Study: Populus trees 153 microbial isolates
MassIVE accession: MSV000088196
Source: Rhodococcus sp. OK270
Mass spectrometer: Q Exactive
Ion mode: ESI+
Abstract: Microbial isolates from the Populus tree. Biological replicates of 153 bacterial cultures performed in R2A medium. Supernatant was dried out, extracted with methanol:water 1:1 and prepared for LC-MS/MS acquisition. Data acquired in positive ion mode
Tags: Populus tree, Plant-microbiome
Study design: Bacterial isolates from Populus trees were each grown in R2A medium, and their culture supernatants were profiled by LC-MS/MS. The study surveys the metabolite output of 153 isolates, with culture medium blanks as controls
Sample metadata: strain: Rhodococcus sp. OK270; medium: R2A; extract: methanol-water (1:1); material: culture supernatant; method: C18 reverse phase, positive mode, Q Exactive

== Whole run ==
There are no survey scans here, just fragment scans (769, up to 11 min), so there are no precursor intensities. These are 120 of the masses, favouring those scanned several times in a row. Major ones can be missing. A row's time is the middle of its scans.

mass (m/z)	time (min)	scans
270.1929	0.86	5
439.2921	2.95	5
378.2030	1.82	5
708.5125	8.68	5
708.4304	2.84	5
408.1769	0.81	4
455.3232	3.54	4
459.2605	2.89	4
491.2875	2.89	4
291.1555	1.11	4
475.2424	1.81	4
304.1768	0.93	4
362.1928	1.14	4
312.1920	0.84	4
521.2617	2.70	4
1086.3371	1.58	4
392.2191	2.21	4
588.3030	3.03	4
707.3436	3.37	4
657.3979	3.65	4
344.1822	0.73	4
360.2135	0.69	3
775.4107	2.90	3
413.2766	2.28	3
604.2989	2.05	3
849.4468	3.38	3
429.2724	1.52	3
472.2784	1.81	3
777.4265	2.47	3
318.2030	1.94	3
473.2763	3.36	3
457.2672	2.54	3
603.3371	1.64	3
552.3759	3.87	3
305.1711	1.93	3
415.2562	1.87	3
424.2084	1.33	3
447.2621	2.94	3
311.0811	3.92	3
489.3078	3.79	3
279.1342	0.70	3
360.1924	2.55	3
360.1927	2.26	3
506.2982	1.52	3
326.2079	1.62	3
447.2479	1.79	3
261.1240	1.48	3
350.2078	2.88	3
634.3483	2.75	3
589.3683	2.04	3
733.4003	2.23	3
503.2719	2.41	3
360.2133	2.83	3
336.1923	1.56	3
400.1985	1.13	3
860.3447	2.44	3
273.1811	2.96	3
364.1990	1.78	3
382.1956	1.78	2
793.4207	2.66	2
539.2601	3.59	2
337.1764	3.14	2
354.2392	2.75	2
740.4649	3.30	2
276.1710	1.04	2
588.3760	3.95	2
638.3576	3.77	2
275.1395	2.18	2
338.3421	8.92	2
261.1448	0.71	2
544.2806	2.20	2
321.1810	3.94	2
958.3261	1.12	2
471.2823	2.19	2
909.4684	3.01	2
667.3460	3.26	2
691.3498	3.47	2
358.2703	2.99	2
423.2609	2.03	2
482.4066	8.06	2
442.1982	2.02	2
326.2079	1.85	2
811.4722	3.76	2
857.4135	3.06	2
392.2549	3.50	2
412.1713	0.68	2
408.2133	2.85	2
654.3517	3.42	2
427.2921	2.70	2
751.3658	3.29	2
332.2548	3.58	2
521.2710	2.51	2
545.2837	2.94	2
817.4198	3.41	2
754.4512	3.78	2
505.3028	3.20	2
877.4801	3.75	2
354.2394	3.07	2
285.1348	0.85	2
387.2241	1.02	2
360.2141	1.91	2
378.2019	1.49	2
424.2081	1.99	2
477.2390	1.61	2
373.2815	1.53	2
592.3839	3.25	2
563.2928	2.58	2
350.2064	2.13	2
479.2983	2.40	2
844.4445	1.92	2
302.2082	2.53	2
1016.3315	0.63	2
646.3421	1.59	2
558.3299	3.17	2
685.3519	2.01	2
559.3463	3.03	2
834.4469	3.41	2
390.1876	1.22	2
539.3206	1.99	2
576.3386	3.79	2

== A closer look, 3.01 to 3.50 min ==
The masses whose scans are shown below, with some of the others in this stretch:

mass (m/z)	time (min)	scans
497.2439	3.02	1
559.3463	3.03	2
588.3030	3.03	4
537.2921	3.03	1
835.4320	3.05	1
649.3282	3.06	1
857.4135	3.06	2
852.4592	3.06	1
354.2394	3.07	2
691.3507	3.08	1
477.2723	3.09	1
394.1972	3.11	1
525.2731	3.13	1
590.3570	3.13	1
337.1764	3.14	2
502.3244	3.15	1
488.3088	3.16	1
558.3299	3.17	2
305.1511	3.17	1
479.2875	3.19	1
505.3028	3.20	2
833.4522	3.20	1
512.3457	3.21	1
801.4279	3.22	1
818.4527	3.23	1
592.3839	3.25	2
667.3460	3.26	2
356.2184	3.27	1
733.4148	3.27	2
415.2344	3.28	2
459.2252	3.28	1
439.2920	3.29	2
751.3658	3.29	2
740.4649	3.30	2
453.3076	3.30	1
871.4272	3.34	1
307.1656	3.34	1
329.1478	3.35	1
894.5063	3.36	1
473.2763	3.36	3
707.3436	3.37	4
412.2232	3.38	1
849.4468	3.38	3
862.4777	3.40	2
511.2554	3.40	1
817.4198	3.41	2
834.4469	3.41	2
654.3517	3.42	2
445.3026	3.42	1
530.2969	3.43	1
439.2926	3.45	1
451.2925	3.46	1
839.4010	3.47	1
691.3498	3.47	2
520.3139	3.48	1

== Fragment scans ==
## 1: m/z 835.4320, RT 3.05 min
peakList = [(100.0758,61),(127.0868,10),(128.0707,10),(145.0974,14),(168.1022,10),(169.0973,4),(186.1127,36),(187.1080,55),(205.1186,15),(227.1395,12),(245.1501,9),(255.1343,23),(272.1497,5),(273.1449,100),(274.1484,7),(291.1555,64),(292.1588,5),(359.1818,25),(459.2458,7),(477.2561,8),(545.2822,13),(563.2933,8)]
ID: By mass alone: 168.1022 C9H14NO2+, 145.0974 C6H13N2O2+, 128.0707 C6H10NO2+, 127.0868 C6H11N2O+, 100.0758 C5H10NO+.

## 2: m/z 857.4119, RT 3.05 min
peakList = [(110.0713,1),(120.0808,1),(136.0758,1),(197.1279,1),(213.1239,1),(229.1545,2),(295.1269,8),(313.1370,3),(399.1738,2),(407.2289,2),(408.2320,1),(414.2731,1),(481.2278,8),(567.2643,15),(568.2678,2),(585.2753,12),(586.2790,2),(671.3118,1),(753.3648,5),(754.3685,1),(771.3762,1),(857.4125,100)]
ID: By mass alone: 136.0758 C8H10NO+, 110.0713 C5H8N3+.

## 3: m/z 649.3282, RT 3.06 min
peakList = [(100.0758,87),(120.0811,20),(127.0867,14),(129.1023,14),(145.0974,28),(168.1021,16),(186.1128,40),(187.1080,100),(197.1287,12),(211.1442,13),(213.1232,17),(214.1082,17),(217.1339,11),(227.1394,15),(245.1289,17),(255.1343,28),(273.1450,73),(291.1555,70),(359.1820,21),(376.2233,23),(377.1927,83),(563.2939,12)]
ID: By mass alone: 145.0974 C6H13N2O2+, 127.0867 C6H11N2O+, 100.0758 C5H10NO+.

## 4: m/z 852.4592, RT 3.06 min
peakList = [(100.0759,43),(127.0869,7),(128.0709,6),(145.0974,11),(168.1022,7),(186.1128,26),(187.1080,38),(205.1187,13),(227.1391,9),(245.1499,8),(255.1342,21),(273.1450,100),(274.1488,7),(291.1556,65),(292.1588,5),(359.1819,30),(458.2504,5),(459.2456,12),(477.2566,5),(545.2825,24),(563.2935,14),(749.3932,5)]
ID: By mass alone: 168.1022 C9H14NO2+, 145.0974 C6H13N2O2+, 128.0709 C6H10NO2+, 127.0869 C6H11N2O+, 100.0759 C5H10NO+.

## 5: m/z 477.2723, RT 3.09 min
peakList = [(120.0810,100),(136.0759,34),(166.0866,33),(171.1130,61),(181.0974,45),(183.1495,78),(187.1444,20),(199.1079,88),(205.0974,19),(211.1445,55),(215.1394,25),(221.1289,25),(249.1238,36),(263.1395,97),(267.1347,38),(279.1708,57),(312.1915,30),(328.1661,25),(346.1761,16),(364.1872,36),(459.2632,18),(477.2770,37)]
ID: Ion C24H37N4O6+, likely [M+H]+ of C24H36N4O6; structure open. Estimated probability 0.84. Likely class: Polypeptides. This scan alone may not settle the call.
Peak formulas, by exact mass: 364.1872 C18H26N3O5+; 346.1761 C18H24N3O4+; 328.1661 C18H22N3O3+; 312.1915 C15H26N3O4+; 279.1708 C15H23N2O3+; 267.1347 C13H19N2O4+; 263.1395 C14H19N2O3+; 249.1238 C13H17N2O3+; 221.1289 C12H17N2O2+; 215.1394 C10H19N2O3+; 211.1445 C11H19N2O2+; 205.0974 C11H13N2O2+; 199.1079 C9H15N2O3+; 187.1444 C9H19N2O2+; 183.1495 C10H19N2O+; 181.0974 C9H13N2O2+; 171.1130 C8H15N2O2+; 166.0866 C9H12NO2+; 136.0759 C8H10NO+

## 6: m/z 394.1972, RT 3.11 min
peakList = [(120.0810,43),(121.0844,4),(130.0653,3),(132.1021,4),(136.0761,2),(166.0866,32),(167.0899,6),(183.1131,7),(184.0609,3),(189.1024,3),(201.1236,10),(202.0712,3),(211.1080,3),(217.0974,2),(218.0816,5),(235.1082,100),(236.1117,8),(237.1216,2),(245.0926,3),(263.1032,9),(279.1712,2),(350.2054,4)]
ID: Ion C19H28N3O6+, likely [M+H]+ of C19H27N3O6; structure open. Estimated probability 0.99.
Candidates for C19H27N3O6 [M+H]+, with the chance of each: Asp-Phe-Leu, CC(C)CC(NC(=O)C(Cc1ccccc1)NC(=O)C(N)CC(=O)O)C(=O)O, p=0.11; Asp-Phe-Ile, CCC(C)C(NC(=O)C(Cc1ccccc1)NC(=O)C(N)CC(=O)O)C(=O)O, p=0.08; none of these, p=0.81
Peak formulas, by exact mass: 263.1032 C13H15N2O4+; 235.1082 C12H15N2O3+; 218.0816 C12H12NO3+; 201.1236 C9H17N2O3+; 183.1131 C9H15N2O2+; 166.0866 C9H12NO2+; 132.1021 C6H14NO2+

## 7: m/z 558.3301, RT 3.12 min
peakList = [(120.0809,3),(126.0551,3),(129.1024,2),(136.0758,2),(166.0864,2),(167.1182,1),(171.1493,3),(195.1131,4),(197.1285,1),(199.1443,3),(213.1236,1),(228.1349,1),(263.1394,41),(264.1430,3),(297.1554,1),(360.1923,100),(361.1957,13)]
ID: Likely CC(C)C(N)C(=O)NC(C(=O)N1CCCC1C(=O)N1CCCC1C(=O)NC(Cc1ccccc1)C(=O)O)C(C)C or a close isomer (C29H43N5O6, [M+H]+). Estimated probability 0.78.
Peak formulas, by exact mass: 360.1923 C19H26N3O4+; 263.1394 C14H19N2O3+; 195.1131 C10H15N2O2+

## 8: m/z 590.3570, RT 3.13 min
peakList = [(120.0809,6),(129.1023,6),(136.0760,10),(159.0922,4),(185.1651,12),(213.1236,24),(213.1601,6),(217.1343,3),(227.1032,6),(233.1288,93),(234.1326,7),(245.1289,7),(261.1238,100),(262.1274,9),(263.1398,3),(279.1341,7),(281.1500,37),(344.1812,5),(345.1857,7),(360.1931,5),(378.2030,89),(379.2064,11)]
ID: Ion C30H48N5O7+, likely [M+H]+ of C30H47N5O7; structure open. Estimated probability 0.90.
Peak formulas, by exact mass: 378.2030 C19H28N3O5+; 360.1931 C19H26N3O4+; 344.1812 C15H26N3O6+; 281.1500 C14H21N2O4+; 279.1341 C14H19N2O4+; 261.1238 C14H17N2O3+; 245.1289 C14H17N2O2+; 233.1288 C13H17N2O2+; 227.1032 C10H15N2O4+; 213.1601 C11H21N2O2+; 213.1236 C10H17N2O3+; 185.1651 C10H21N2O+; 136.0760 C8H10NO+

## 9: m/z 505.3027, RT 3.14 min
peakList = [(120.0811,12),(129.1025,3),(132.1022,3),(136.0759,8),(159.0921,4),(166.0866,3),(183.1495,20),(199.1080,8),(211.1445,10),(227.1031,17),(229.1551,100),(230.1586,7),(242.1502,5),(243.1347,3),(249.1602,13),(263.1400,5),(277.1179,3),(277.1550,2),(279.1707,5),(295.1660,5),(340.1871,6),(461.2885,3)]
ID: [M+H]+ of C26H40N4O6; a weak lead is Neuromedin N (1-4), CCC(C)C(N)C(=O)N1CCCC1C(=O)NC(Cc1ccc(O)cc1)C(=O)NC(C(=O)O)C(C)CC or something close to it. Estimated probability 0.52.
Peak formulas, by exact mass: 340.1871 C16H26N3O5+; 295.1660 C15H23N2O4+; 279.1707 C15H23N2O3+; 263.1400 C14H19N2O3+; 249.1602 C14H21N2O2+; 242.1502 C11H20N3O3+; 229.1551 C11H21N2O3+; 227.1031 C10H15N2O4+; 211.1445 C11H19N2O2+; 199.1080 C9H15N2O3+; 183.1495 C10H19N2O+; 136.0759 C8H10NO+

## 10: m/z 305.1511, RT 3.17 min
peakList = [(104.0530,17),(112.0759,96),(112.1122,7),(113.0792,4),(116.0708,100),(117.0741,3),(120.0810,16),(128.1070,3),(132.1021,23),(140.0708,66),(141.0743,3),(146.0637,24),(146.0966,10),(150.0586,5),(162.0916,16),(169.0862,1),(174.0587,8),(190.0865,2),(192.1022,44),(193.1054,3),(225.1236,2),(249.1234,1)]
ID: Tentative composition C16H21N2O4+. This scan alone may not settle the call. Estimated probability 0.69.
Candidates for C16H20N2O4 [M+H]+, with the chance of each: CC(=O)N1CCCC1C(=O)NC(Cc1ccccc1)C(=O)O, p=0.18; CC(=O)NC(Cc1ccccc1)C(=O)N1CCCC1C(=O)O, p=0.04; none of these, p=0.78
Peak formulas, by exact mass: 192.1022 C11H14NO2+; 162.0916 C10H12NO+; 146.0966 C10H12N+; 140.0708 C7H10NO2+; 132.1021 C6H14NO2+; 116.0708 C5H10NO2+; 112.1122 C7H14N+; 112.0759 C6H10NO+

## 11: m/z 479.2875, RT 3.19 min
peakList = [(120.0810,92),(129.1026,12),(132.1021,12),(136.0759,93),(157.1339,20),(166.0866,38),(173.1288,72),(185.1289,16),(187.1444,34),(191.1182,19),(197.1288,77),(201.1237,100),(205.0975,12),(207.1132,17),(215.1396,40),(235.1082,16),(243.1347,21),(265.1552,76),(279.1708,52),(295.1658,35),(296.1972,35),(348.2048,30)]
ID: Tentative composition C24H39N4O6+. Estimated probability 0.53.
Peak formulas, by exact mass: 348.2048 C19H28N2O4+•; 296.1972 C15H26N3O3+; 295.1658 C15H23N2O4+; 279.1708 C15H23N2O3+; 265.1552 C14H21N2O3+; 243.1347 C11H19N2O4+; 235.1082 C12H15N2O3+; 215.1396 C10H19N2O3+; 207.1132 C11H15N2O2+; 205.0975 C11H13N2O2+; 201.1237 C9H17N2O3+; 197.1288 C10H17N2O2+; 191.1182 C11H15N2O+; 187.1444 C9H19N2O2+; 185.1289 C9H17N2O2+; 173.1288 C8H17N2O2+; 166.0866 C9H12NO2+; 157.1339 C8H17N2O+; 136.0759 C8H10NO+; 132.1021 C6H14NO2+

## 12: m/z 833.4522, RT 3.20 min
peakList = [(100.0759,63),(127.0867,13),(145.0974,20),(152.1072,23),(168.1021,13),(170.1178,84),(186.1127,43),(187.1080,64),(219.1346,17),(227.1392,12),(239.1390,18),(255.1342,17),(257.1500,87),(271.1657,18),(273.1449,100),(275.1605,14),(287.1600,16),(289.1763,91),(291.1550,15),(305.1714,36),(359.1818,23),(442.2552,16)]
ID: By mass alone: 170.1178 C9H16NO2+, 152.1072 C9H14NO+, 145.0974 C6H13N2O2+, 127.0867 C6H11N2O+, 100.0759 C5H10NO+.

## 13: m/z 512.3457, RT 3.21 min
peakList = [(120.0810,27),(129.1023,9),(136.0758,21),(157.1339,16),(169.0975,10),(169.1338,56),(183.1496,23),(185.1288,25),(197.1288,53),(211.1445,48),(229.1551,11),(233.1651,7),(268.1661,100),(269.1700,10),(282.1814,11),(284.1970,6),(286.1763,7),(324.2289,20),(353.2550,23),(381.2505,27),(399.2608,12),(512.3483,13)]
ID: Ion C25H46N5O6+, likely [M+H]+ of C25H45N5O6; structure open. Estimated probability 0.85.
Peak formulas, by exact mass: 512.3483 C25H46N5O6+ precursor; 399.2608 C19H35N4O5+; 381.2505 C19H33N4O4+; 353.2550 C18H33N4O3+; 324.2289 C17H30N3O3+; 286.1763 C13H24N3O4+; 284.1970 C14H26N3O3+; 282.1814 C14H24N3O3+; 268.1661 C13H22N3O3+; 233.1651 C14H21N2O+; 229.1551 C11H21N2O3+; 211.1445 C11H19N2O2+; 197.1288 C10H17N2O2+; 185.1288 C9H17N2O2+; 183.1496 C10H19N2O+; 169.1338 C9H17N2O+; 169.0975 C8H13N2O2+; 157.1339 C8H17N2O+; 136.0758 C8H10NO+

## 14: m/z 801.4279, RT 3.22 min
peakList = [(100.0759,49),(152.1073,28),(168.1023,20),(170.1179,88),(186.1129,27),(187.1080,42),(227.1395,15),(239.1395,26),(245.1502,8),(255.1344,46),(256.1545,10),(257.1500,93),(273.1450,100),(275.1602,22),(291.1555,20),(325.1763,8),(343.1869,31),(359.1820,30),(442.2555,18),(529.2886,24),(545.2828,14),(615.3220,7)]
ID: By mass alone: 170.1179 C9H16NO2+, 168.1023 C9H14NO2+, 152.1073 C9H14NO+, 100.0759 C5H10NO+.

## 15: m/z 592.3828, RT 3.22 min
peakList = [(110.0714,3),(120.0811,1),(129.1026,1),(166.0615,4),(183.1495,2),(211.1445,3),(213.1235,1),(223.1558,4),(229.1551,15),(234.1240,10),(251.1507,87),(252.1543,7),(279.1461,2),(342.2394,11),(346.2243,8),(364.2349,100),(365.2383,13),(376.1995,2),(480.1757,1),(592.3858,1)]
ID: [M+H]+ of C29H49N7O6; a weak lead is CCC(C)C(NC(=O)C1CCCN1C(=O)C(Cc1cnc[nH]1)NC(=O)C(CC(C)C)NC(=O)C(N)CC(C)C)C(=O)O or something close to it. Estimated probability 0.52.
Peak formulas, by exact mass: 592.3858 C29H50N7O6+ precursor; 364.2349 C18H30N5O3+; 346.2243 C18H28N5O2+; 251.1507 C12H19N4O2+; 234.1240 C12H16N3O2+; 229.1551 C11H21N2O3+; 166.0615 C7H8N3O2+

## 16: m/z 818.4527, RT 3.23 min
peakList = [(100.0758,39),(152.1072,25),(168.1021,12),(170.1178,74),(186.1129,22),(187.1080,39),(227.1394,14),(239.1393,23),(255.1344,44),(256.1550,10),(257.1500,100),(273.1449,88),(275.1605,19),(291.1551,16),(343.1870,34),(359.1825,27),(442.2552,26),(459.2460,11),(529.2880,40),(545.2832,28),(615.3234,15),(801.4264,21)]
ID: Neutral losses: NH3 to 801.4264. By mass alone: 170.1178 C9H16NO2+, 152.1072 C9H14NO+, 100.0758 C5H10NO+.

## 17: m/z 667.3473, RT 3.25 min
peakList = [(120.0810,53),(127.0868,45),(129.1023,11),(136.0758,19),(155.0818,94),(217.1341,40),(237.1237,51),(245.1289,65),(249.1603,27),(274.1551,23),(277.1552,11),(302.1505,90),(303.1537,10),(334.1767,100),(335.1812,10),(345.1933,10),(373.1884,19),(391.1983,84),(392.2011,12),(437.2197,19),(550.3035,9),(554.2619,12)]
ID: The ion at 334.1767 would be the monomer if this is a proton-bound dimer. By mass alone: 155.0818 C7H11N2O2+, 136.0758 C8H10NO+, 127.0868 C6H11N2O+.

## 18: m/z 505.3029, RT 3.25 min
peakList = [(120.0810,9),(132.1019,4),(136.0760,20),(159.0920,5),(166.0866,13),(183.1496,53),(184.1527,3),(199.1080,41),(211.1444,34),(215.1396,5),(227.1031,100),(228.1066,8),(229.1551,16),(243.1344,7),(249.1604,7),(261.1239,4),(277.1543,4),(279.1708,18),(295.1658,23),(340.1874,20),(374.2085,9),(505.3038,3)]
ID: Ion C26H41N4O6+, likely [M+H]+ of C26H40N4O6; structure open. Estimated probability 0.84.
Peak formulas, by exact mass: 505.3038 C26H41N4O6+ precursor; 374.2085 C20H28N3O4+; 340.1874 C16H26N3O5+; 295.1658 C15H23N2O4+; 279.1708 C15H23N2O3+; 261.1239 C14H17N2O3+; 249.1604 C14H21N2O2+; 243.1344 C11H19N2O4+; 229.1551 C11H21N2O3+; 227.1031 C10H15N2O4+; 215.1396 C10H19N2O3+; 211.1444 C11H19N2O2+; 199.1080 C9H15N2O3+; 183.1496 C10H19N2O+; 166.0866 C9H12NO2+; 159.0920 C10H11N2+; 136.0760 C8H10NO+

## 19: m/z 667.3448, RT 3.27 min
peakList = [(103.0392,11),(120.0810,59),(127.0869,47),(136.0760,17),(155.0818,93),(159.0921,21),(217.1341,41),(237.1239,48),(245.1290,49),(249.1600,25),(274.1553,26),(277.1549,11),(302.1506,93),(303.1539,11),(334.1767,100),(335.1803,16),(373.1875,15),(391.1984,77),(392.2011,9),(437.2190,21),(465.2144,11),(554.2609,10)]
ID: The ion at 334.1767 would be the monomer if this is a proton-bound dimer. By mass alone: 159.0921 C10H11N2+, 155.0818 C7H11N2O2+, 136.0760 C8H10NO+, 127.0869 C6H11N2O+, 103.0392 C4H7O3+.

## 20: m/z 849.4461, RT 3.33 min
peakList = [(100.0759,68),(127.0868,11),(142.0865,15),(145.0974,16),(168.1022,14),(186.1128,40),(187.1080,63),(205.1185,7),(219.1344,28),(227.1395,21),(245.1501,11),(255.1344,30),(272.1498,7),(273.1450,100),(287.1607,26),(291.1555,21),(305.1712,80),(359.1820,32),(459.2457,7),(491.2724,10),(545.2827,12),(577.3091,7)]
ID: By mass alone: 168.1022 C9H14NO2+, 145.0974 C6H13N2O2+, 142.0865 C7H12NO2+, 127.0868 C6H11N2O+, 100.0759 C5H10NO+.

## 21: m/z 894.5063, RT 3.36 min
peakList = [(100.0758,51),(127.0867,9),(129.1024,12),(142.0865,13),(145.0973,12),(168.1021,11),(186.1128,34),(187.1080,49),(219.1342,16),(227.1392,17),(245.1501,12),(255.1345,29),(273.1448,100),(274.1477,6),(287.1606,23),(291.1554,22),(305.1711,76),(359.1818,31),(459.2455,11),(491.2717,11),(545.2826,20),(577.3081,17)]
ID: By mass alone: 145.0973 C6H13N2O2+, 142.0865 C7H12NO2+, 127.0867 C6H11N2O+, 100.0758 C5H10NO+.

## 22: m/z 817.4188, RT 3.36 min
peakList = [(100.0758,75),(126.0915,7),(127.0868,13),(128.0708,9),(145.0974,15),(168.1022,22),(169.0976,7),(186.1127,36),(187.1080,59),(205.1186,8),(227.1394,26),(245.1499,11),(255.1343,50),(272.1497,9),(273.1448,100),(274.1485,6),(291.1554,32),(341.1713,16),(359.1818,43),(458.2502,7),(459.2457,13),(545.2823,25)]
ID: By mass alone: 169.0976 C8H13N2O2+, 145.0974 C6H13N2O2+, 128.0708 C6H10NO2+, 127.0868 C6H11N2O+, 126.0915 C7H12NO+, 100.0758 C5H10NO+.

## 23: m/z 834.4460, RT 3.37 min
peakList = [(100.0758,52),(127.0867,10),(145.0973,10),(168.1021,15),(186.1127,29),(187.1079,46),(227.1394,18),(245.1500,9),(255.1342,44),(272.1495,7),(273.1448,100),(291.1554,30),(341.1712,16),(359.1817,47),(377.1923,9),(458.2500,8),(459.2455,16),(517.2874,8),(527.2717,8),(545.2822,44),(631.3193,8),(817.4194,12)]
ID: Tentative composition C36H64N7O15+. This ion alone may not settle the call. Estimated probability 0.60.
Peak formulas, by exact mass: 817.4194 C36H61N6O15+ loss of NH3; 631.3193 C28H47N4O12+; 291.1554 C12H23N2O6+; 273.1448 C12H21N2O5+; 272.1495 C13H22NO5+; 255.1342 C12H19N2O4+; 245.1500 C11H21N2O4+; 227.1394 C11H19N2O3+; 187.1079 C8H15N2O3+; 186.1127 C9H16NO3+; 168.1021 C9H14NO2+; 145.0973 C6H13N2O2+; 127.0867 C6H11N2O+; 100.0758 C5H10NO+

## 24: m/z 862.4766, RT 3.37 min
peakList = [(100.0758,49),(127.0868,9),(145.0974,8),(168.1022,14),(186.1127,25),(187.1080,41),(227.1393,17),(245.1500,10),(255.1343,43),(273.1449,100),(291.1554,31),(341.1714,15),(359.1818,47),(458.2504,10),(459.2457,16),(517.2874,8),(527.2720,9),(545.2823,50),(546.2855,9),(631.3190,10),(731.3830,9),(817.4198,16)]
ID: Neutral losses: C2H7N to 817.4198. By mass alone: 145.0974 C6H13N2O2+, 127.0868 C6H11N2O+, 100.0758 C5H10NO+.

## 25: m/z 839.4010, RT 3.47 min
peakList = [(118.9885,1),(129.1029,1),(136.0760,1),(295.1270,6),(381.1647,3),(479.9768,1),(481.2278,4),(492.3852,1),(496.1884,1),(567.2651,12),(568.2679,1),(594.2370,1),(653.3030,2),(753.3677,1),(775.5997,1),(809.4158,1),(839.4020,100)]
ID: By mass alone: 136.0760 C8H10NO+.

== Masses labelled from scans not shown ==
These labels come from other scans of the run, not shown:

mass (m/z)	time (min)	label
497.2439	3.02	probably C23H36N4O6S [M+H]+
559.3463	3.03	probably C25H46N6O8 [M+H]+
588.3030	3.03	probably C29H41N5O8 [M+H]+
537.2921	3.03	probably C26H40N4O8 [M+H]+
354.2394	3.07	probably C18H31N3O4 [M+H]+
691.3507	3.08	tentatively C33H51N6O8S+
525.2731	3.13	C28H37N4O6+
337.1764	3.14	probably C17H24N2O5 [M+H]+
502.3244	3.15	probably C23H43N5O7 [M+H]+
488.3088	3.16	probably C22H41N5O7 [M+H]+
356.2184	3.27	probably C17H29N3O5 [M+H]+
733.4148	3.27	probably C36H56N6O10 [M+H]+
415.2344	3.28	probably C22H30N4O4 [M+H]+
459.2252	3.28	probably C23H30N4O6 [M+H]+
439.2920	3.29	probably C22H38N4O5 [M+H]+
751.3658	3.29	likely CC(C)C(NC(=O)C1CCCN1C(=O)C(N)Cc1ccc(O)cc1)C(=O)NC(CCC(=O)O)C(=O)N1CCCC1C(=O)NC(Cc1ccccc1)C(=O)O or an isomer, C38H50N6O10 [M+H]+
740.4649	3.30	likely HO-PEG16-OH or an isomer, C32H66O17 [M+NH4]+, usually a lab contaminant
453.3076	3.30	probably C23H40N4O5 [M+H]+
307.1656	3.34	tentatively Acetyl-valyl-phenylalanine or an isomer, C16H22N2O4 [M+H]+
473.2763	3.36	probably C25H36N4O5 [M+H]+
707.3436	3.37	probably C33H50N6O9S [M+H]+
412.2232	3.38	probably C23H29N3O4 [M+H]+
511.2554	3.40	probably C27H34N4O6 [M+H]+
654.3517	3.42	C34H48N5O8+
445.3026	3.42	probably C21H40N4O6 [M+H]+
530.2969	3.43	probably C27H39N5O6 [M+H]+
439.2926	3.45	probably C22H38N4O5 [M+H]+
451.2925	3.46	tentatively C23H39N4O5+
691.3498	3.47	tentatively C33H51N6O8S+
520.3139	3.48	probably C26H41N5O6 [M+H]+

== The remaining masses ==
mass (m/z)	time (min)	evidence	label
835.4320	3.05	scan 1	no label
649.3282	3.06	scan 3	no label
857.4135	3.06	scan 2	no label
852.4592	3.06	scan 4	no label
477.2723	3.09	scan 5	probably C24H36N4O6 [M+H]+
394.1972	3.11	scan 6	probably C19H27N3O6 [M+H]+
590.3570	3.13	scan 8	probably C30H47N5O7 [M+H]+
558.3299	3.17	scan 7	likely CC(C)C(N)C(=O)NC(C(=O)N1CCCC1C(=O)N1CCCC1C(=O)NC(Cc1ccccc1)C(=O)O)C(C)C or an isomer, C29H43N5O6 [M+H]+
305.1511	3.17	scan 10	tentatively C16H21N2O4+
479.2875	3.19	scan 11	tentatively C24H39N4O6+
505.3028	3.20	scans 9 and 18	tentatively Neuromedin N (1-4) or an isomer, C26H40N4O6 [M+H]+
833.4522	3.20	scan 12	no label
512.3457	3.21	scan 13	probably C25H45N5O6 [M+H]+
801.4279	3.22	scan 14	no label
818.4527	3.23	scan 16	no label
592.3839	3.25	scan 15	tentatively CCC(C)C(NC(=O)C1CCCN1C(=O)C(Cc1cnc[nH]1)NC(=O)C(CC(C)C)NC(=O)C(N)CC(C)C)C(=O)O or an isomer, C29H49N7O6 [M+H]+
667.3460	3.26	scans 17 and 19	no label
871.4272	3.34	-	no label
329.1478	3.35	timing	probably [M+Na]+ of the molecule that gives 307.1656 (tentatively Acetyl-valyl-phenylalanine or an isomer)
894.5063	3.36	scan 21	no label
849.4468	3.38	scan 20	no label
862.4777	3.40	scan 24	no label
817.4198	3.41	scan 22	no label
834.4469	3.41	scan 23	tentatively C36H64N7O15+
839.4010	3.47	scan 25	no label

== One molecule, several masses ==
- At 3.34 min, 2 masses probably come from one molecule, tentatively Acetyl-valyl-phenylalanine or an isomer (C16H22N2O4): 307.1656 [M+H]+ and 329.1478 [M+Na]+.